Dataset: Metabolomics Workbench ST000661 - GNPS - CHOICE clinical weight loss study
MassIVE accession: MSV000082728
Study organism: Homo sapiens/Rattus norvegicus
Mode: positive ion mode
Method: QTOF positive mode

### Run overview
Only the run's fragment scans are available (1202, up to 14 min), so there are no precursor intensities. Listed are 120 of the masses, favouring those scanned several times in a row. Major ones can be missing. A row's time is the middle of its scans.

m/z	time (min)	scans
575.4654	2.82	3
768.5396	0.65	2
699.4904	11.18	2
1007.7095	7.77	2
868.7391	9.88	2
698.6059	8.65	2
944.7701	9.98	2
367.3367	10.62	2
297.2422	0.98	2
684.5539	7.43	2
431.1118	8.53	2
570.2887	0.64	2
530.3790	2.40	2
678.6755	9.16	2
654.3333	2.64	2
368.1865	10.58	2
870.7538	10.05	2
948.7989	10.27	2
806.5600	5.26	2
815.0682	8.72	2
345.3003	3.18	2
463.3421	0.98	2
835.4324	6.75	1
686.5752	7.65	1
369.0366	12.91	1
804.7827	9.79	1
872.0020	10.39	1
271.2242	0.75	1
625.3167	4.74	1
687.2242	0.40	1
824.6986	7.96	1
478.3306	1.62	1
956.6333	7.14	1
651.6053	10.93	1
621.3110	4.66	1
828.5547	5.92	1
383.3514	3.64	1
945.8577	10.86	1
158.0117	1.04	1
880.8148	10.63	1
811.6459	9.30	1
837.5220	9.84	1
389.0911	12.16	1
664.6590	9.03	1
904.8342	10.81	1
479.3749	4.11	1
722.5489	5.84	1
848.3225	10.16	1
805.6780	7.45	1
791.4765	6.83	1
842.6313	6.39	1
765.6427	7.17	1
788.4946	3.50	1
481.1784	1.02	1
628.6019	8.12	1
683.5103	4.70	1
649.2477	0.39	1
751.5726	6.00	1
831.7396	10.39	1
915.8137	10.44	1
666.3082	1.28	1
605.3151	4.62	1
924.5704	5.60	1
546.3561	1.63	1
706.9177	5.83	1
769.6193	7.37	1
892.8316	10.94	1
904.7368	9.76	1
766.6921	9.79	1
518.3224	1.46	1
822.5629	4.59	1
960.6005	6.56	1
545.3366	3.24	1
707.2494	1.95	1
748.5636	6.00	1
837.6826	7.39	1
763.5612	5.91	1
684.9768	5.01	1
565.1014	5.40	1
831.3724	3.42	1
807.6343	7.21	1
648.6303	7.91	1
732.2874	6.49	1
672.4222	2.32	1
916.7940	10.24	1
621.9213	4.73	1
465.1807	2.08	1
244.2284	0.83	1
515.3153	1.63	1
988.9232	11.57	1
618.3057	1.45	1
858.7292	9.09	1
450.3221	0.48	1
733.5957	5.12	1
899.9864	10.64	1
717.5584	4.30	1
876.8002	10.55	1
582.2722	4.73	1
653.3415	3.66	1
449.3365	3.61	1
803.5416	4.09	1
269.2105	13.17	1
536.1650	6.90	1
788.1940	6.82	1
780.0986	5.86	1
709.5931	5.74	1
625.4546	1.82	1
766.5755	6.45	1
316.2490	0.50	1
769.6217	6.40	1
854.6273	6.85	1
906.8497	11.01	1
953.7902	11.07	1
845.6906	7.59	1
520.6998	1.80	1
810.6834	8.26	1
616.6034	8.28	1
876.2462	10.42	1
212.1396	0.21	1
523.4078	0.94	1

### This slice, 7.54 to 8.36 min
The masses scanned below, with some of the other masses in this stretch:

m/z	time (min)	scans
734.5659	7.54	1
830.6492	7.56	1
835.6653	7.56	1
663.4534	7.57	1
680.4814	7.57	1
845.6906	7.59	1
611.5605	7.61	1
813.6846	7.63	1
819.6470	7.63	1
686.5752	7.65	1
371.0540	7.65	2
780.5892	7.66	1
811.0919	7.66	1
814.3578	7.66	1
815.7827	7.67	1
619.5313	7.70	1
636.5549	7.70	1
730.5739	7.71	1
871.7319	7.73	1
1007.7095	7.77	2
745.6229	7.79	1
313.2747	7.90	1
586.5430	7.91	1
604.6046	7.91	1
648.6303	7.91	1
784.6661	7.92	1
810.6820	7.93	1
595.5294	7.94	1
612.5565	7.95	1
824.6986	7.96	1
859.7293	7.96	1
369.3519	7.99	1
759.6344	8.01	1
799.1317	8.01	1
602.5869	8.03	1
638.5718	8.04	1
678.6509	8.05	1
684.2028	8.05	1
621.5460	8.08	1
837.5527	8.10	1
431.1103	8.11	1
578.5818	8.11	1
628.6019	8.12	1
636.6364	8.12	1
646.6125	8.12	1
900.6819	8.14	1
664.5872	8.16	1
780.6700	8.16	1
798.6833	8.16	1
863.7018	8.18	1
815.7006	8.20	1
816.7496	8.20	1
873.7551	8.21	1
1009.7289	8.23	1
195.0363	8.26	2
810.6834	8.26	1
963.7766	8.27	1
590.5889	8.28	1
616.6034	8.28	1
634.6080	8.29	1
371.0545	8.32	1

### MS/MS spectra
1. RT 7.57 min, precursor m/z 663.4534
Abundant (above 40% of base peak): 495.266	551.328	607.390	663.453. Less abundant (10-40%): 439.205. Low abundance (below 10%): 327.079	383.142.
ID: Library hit: Tris(2,4-di-tert-butylphenyl)phosphate; C42H63O4P; [M+H]+; CC(C)(C)c1ccc(OP(=O)(Oc2ccc(C(C)(C)C)cc2C(C)(C)C)Oc2ccc(C(C)(C)C)cc2C(C)(C)C)c(C(C)(C)C)c1.
Peak assignments:
  663.453 precursor
  607.390 C38H56O4P+ loss of C4H8
  551.328 C34H48O4P+ loss of C8H16
  495.266 C30H40O4P+ loss of C12H24
  439.205 C26H32O4P+
  383.142 C22H24O4P+

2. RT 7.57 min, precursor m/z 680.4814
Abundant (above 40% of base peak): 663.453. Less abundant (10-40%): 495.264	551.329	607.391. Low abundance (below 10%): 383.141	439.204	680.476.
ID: Elutes with scan 1, and together they fit one molecule, C42H63O4P, as [M+H]+ there and [M+NH4]+ here. [M+NH4]+ of C42H63O4P, probably Tris(2,4-di-tert-butylphenyl)phosphate, CC(C)(C)c1ccc(OP(=O)(Oc2ccc(C(C)(C)C)cc2C(C)(C)C)Oc2ccc(C(C)(C)C)cc2C(C)(C)C)c(C(C)(C)C)c1. (p = 0.73).
Ranked candidates for C42H63O4P [M+NH4]+:
  0.73 Tris(2,4-di-tert-butylphenyl)phosphate, CC(C)(C)c1ccc(OP(=O)(Oc2ccc(C(C)(C)C)cc2C(C)(C)C)Oc2ccc(C(C)(C)C)cc2C(C)(C)C)c(C(C)(C)C)c1
  0.04 tris(3,5-ditert-butylphenyl) phosphate, CC(C)(C)c1cc(OP(=O)(Oc2cc(C(C)(C)C)cc(C(C)(C)C)c2)Oc2cc(C(C)(C)C)cc(C(C)(C)C)c2)cc(C(C)(C)C)c1
  0.23 none of these
Peak assignments:
  680.476 precursor
  663.453 C42H64O4P+ loss of NH3
  607.391 C38H56O4P+ loss of C4H11N
  551.329 C34H48O4P+ loss of C8H19N
  495.264 C30H40O4P+ loss of C12H27N
  439.204 C26H32O4P+

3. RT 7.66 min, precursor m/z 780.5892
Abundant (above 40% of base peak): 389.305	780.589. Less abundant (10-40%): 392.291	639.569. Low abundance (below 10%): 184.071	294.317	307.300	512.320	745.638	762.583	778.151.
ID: A weak lead: PE O-40:5, C45H82NO7P, [M+H]+. (p = 0.52).
Peak assignments:
  780.589 precursor
  762.583 C45H81NO6P+ loss of H2O
  639.569 C43H75O3+ loss of C2H8NO4P
  392.291 C20H43NO4P+
  389.305 C25H41O3+

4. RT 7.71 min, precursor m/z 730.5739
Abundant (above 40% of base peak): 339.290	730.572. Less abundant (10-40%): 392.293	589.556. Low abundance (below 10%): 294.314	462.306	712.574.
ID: A weak lead: PE O-36:2, C41H80NO7P, [M+H]+. (p = 0.55).
Peak assignments:
  730.572 precursor
  589.556 C39H73O3+ loss of C2H8NO4P
  339.290 C21H39O3+
  294.314 C20H40N+

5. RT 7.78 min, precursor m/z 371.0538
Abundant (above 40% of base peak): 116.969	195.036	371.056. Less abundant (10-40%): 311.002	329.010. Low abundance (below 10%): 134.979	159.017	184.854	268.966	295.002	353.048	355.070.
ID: Likely metal adduct ion. (p = 0.78)

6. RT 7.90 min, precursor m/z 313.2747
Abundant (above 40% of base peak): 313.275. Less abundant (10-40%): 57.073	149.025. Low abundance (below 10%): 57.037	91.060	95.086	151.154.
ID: Best ion formula, uncertain: C19H37O3+. A better scan would help confirm this.

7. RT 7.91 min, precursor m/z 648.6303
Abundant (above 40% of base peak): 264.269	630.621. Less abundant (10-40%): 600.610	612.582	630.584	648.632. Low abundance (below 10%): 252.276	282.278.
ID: The fragments point to ceramide: Cer 18:1;O2/24:1, C42H81NO3, [M+H]+. Double-bond positions are not determined.
Peak assignments:
  648.632 precursor
  630.621 C42H80NO2+ loss of H2O
  612.582 C42H76O2+•
  600.610 C41H78NO+ loss of CH4O2
  264.269 C18H34N+

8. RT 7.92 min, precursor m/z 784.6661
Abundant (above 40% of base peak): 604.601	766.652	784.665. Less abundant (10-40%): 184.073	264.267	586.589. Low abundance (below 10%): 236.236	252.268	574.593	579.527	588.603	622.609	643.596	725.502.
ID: Ion formula C46H90NO8+; adduct and structure open. A better scan would help confirm this.

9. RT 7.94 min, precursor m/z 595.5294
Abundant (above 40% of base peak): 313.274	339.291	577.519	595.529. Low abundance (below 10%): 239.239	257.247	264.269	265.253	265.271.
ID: Best ion formula, uncertain: C37H71O5+.
Peak assignments:
  595.529 precursor
  577.519 C37H69O4+ loss of H2O
  339.291 C21H39O3+
  313.274 C19H37O3+

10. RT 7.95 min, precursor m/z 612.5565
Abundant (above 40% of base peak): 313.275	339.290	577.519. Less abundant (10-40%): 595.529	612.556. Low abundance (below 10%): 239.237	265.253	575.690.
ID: diacylglycerol; DG 16:0_18:1; C37H70O5; [M+NH4]+.
Peak assignments:
  612.556 precursor
  595.529 C37H71O5+ loss of NH3
  577.519 C37H69O4+ loss of H2O + NH3
  339.290 C21H39O3+
  313.275 C19H37O3+

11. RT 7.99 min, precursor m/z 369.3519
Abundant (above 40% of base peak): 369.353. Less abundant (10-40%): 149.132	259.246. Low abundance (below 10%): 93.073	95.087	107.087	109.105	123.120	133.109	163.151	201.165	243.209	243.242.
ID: Best ion formula, uncertain: C27H45+.

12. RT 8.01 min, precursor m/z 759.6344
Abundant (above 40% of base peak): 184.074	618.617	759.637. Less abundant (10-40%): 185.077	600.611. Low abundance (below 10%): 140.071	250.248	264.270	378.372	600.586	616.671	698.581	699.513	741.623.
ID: Best ion formula, uncertain: C43H88N2O6P+. (p = 0.86).
Peak assignments:
  759.637 precursor
  618.617 C41H80NO2+ loss of C2H8NO4P
  600.611 C41H78NO+
  378.372 C25H48NO+
  264.270 C18H34N+
  184.074 C5H15NO4P+

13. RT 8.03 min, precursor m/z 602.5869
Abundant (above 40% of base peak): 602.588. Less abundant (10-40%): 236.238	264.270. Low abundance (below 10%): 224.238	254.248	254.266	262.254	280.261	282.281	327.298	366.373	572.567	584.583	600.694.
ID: Ion formula C40H76NO2+; adduct and structure open. (p = 0.99).
Peak assignments:
  602.588 precursor
  282.281 C18H36NO+
  264.270 C18H34N+
  262.254 C18H32N+
  254.248 C16H32NO+
  236.238 C16H30N+
  224.238 C15H30N+

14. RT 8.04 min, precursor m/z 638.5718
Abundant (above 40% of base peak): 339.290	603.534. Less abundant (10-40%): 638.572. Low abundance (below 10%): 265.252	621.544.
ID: diacylglycerol; DG 18:1_18:1; C39H72O5; [M+NH4]+.
Peak assignments:
  638.572 precursor
  621.544 C39H73O5+ loss of NH3
  603.534 C39H71O4+ loss of H2O + NH3
  339.290 C21H39O3+

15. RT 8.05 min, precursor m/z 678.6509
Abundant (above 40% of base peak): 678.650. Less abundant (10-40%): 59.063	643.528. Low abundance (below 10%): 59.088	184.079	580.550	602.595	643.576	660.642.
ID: Likely inorganic or metal-containing ion. (p = 0.80)

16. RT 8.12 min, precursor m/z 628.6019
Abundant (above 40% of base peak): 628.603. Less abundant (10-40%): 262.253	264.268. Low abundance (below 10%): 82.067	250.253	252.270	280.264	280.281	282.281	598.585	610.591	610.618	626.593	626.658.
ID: Ion formula C42H78NO2+; adduct and structure open. (p = 0.99).
Peak assignments:
  628.603 precursor
  610.591 C42H76NO+ loss of H2O
  282.281 C18H36NO+
  280.264 C18H34NO+
  264.268 C18H34N+
  262.253 C18H32N+
  250.253 C17H32N+

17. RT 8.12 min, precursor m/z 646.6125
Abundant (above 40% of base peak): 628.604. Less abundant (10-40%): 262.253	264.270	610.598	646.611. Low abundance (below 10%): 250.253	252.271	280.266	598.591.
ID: Ion formula C42H80NO3+; adduct and structure open. (p = 0.99).
Peak assignments:
  646.611 precursor
  628.604 C42H78NO2+ loss of H2O
  280.266 C18H34NO+
  264.270 C18H34N+
  262.253 C18H32N+

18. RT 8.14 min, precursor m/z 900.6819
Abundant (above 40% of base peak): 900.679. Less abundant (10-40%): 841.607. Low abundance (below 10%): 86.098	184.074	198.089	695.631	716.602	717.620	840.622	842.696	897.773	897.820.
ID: [M+Na]+ of PC O-44:5, C52H96NO7P. (p = 0.90).
Peak assignments:
  900.679 precursor
  841.607 C49H87NaO7P+ loss of C3H9N
  840.622 C49H88NNaO6P+ loss of C3H8O

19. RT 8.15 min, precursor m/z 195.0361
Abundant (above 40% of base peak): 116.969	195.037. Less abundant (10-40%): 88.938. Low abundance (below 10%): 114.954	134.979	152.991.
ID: Likely inorganic or metal-containing ion. (p = 0.80)

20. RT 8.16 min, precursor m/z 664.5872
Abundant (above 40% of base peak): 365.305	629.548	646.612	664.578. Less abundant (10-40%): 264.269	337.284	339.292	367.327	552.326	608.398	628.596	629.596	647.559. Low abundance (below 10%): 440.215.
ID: The ion is best explained as C41H78NO5+.
Peak assignments:
  647.559 C41H75O5+ loss of NH3
  629.548 C41H73O4+ loss of H2O + NH3
  365.305 C23H41O3+
  339.292 C24H37N+•
  264.269 C18H34N+

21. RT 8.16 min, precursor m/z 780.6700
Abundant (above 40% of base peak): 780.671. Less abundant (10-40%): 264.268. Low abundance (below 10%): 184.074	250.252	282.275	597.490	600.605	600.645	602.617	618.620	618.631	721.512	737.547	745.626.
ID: Likely formula C47H91NO8 ([M+H-H2O]+, ion C47H90NO7+). (p = 0.89).
Peak assignments:
  780.671 precursor
  618.620 C41H80NO2+ loss of C6H10O5
  600.645 C42H82N+ loss of C5H8O7
  600.605 C41H78NO+ loss of C6H12O6
  264.268 C18H34N+

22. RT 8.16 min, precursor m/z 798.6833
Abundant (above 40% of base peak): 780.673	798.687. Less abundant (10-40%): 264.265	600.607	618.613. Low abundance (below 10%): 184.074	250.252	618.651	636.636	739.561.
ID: Comes out with scan 21, and the two masses fit one molecule, C47H91NO8, as [M+H-H2O]+ there and [M+H]+ here. So this ion is probably C47H92NO8+.
Peak assignments:
  798.687 precursor
  780.673 C47H90NO7+ loss of H2O
  618.613 C45H78+•
  600.607 C41H78NO+ loss of C6H14O7

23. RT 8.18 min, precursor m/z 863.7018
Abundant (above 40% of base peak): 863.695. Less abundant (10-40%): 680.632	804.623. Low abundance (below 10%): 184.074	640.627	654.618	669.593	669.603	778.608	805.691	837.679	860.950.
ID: Likely formula C49H97N2O6P ([M+Na]+, ion C49H97N2NaO6P+). (p = 0.94). Likely class: Sphingolipids.
Peak assignments:
  863.695 precursor
  837.679 C47H95N2NaO6P+ loss of C2H2
  804.623 C46H88NNaO6P+ loss of C3H9N
  778.608 C44H86NNaO6P+ loss of C5H11N

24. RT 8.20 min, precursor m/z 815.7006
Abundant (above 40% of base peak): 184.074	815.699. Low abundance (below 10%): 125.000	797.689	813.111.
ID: sphingomyelin; SM 42:1;O2; C47H95N2O6P; [M+H]+.
Peak assignments:
  815.699 precursor
  797.689 C47H94N2O5P+ loss of H2O
  184.074 C5H15NO4P+
  125.000 C2H6O4P+

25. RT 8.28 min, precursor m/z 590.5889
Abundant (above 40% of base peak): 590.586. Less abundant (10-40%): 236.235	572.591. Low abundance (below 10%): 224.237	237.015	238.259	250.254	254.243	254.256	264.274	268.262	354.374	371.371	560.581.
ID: Ion formula C39H76NO2+; adduct and structure open. A better scan would help confirm this.

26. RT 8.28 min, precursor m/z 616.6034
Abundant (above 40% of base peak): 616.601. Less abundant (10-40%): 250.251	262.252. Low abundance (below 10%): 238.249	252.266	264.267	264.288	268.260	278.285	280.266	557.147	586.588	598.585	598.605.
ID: Best ion formula, uncertain: C41H78NO2+. This ion alone may not settle the call.

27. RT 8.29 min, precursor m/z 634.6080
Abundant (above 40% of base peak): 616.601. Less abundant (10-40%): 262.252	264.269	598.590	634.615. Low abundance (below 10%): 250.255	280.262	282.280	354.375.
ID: Likely formula C41H79NO3 ([M+H]+, ion C41H80NO3+). (p = 0.99).
Peak assignments:
  634.615 precursor
  616.601 C41H78NO2+ loss of H2O
  598.590 C41H76NO+ loss of 2 H2O
  264.269 C18H34N+
  262.252 C18H32N+

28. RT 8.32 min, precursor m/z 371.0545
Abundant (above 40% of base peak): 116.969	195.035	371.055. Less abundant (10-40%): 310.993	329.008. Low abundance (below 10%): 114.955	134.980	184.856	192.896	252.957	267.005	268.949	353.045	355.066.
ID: Likely metal adduct ion. (p = 0.78)

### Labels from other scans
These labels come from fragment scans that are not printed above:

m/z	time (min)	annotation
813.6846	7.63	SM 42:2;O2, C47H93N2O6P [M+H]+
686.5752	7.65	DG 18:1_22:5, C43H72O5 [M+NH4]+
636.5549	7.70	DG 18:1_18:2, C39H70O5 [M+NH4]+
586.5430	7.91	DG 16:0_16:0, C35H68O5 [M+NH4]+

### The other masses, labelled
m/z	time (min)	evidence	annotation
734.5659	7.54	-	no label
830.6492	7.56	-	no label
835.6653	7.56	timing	probably [M+Na]+ of the molecule that gives 813.6846 (SM 42:2;O2)
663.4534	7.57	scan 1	putatively Tris(2,4-di-tert-butylphenyl)phosphate, C42H63O4P [M+H]+, usually a lab contaminant
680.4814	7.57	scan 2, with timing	probably [M+NH4]+ of the molecule that gives 663.4534 (putatively Tris(2,4-di-tert-butylphenyl)phosphate), usually a lab contaminant
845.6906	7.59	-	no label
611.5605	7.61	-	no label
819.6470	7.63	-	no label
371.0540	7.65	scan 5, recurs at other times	probably a metal adduct ion (perhaps background, or a peak's tail)
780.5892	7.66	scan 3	tentatively PE O-40:5, C45H82NO7P [M+H]+
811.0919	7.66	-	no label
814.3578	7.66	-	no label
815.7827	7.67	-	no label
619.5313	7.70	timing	probably [M+H]+ of the molecule that gives 636.5549 (DG 18:1_18:2)
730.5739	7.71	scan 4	tentatively PE O-36:2, C41H80NO7P [M+H]+
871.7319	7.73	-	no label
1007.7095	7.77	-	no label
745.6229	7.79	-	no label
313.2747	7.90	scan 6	tentatively C19H37O3+
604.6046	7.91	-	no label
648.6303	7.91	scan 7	Cer 18:1;O2/24:1, C42H81NO3 [M+H]+
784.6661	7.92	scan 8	probably C46H90NO8+
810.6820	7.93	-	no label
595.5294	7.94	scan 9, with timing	probably [M+H]+ of the molecule that gives 612.5565 (DG 16:0_18:1)
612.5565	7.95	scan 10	DG 16:0_18:1, C37H70O5 [M+NH4]+
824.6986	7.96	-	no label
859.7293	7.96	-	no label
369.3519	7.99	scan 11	tentatively C27H45+
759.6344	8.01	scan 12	tentatively C43H88N2O6P+
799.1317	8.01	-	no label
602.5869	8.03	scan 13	C40H76NO2+
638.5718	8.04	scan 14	DG 18:1_18:1, C39H72O5 [M+NH4]+
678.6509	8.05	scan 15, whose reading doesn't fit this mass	no label
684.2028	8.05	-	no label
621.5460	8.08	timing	probably [M+H]+ of the molecule that gives 638.5718 (DG 18:1_18:1)
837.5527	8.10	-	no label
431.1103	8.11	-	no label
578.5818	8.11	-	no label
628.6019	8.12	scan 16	C42H78NO2+
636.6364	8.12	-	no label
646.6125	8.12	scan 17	C42H80NO3+
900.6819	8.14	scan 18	PC O-44:5, C52H96NO7P [M+Na]+
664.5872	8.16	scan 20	C41H78NO5+
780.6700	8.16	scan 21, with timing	probably [M+H-H2O]+ of the molecule that gives 798.6833 (C47H91NO8)
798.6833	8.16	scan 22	probably C47H91NO8 [M+H]+
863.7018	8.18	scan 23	probably C49H97N2O6P [M+Na]+
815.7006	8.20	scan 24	SM 42:1;O2, C47H95N2O6P [M+H]+
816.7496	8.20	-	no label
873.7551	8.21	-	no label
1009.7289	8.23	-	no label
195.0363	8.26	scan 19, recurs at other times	probably an inorganic or metal-containing ion (perhaps background, or a peak's tail)
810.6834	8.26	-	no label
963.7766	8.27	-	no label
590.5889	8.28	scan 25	probably C39H76NO2+
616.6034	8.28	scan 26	tentatively C41H78NO2+
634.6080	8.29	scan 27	probably C41H79NO3 [M+H]+
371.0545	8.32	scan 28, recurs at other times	probably a metal adduct ion (perhaps background, or a peak's tail)

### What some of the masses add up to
- At 7.57 min, 2 masses probably come from one molecule, putatively Tris(2,4-di-tert-butylphenyl)phosphate (C42H63O4P), usually a lab contaminant: 663.4534 [M+H]+ and 680.4814 [M+NH4]+.
- At 7.63 min, 2 masses probably come from one molecule, SM 42:2;O2 (C47H93N2O6P): 813.6846 [M+H]+ and 835.6653 [M+Na]+.
- At 7.70 min, 2 masses probably come from one molecule, DG 18:1_18:2 (C39H70O5): 636.5549 [M+NH4]+ and 619.5313 [M+H]+.
- At 7.95 min, 2 masses probably come from one molecule, DG 16:0_18:1 (C37H70O5): 612.5565 [M+NH4]+ and 595.5294 [M+H]+.
- At 8.04 min, 2 masses probably come from one molecule, DG 18:1_18:1 (C39H72O5): 638.5718 [M+NH4]+ and 621.5460 [M+H]+.
- At 8.16 min, 2 masses probably come from one molecule, C47H91NO8: 798.6833 [M+H]+ and 780.6700 [M+H-H2O]+.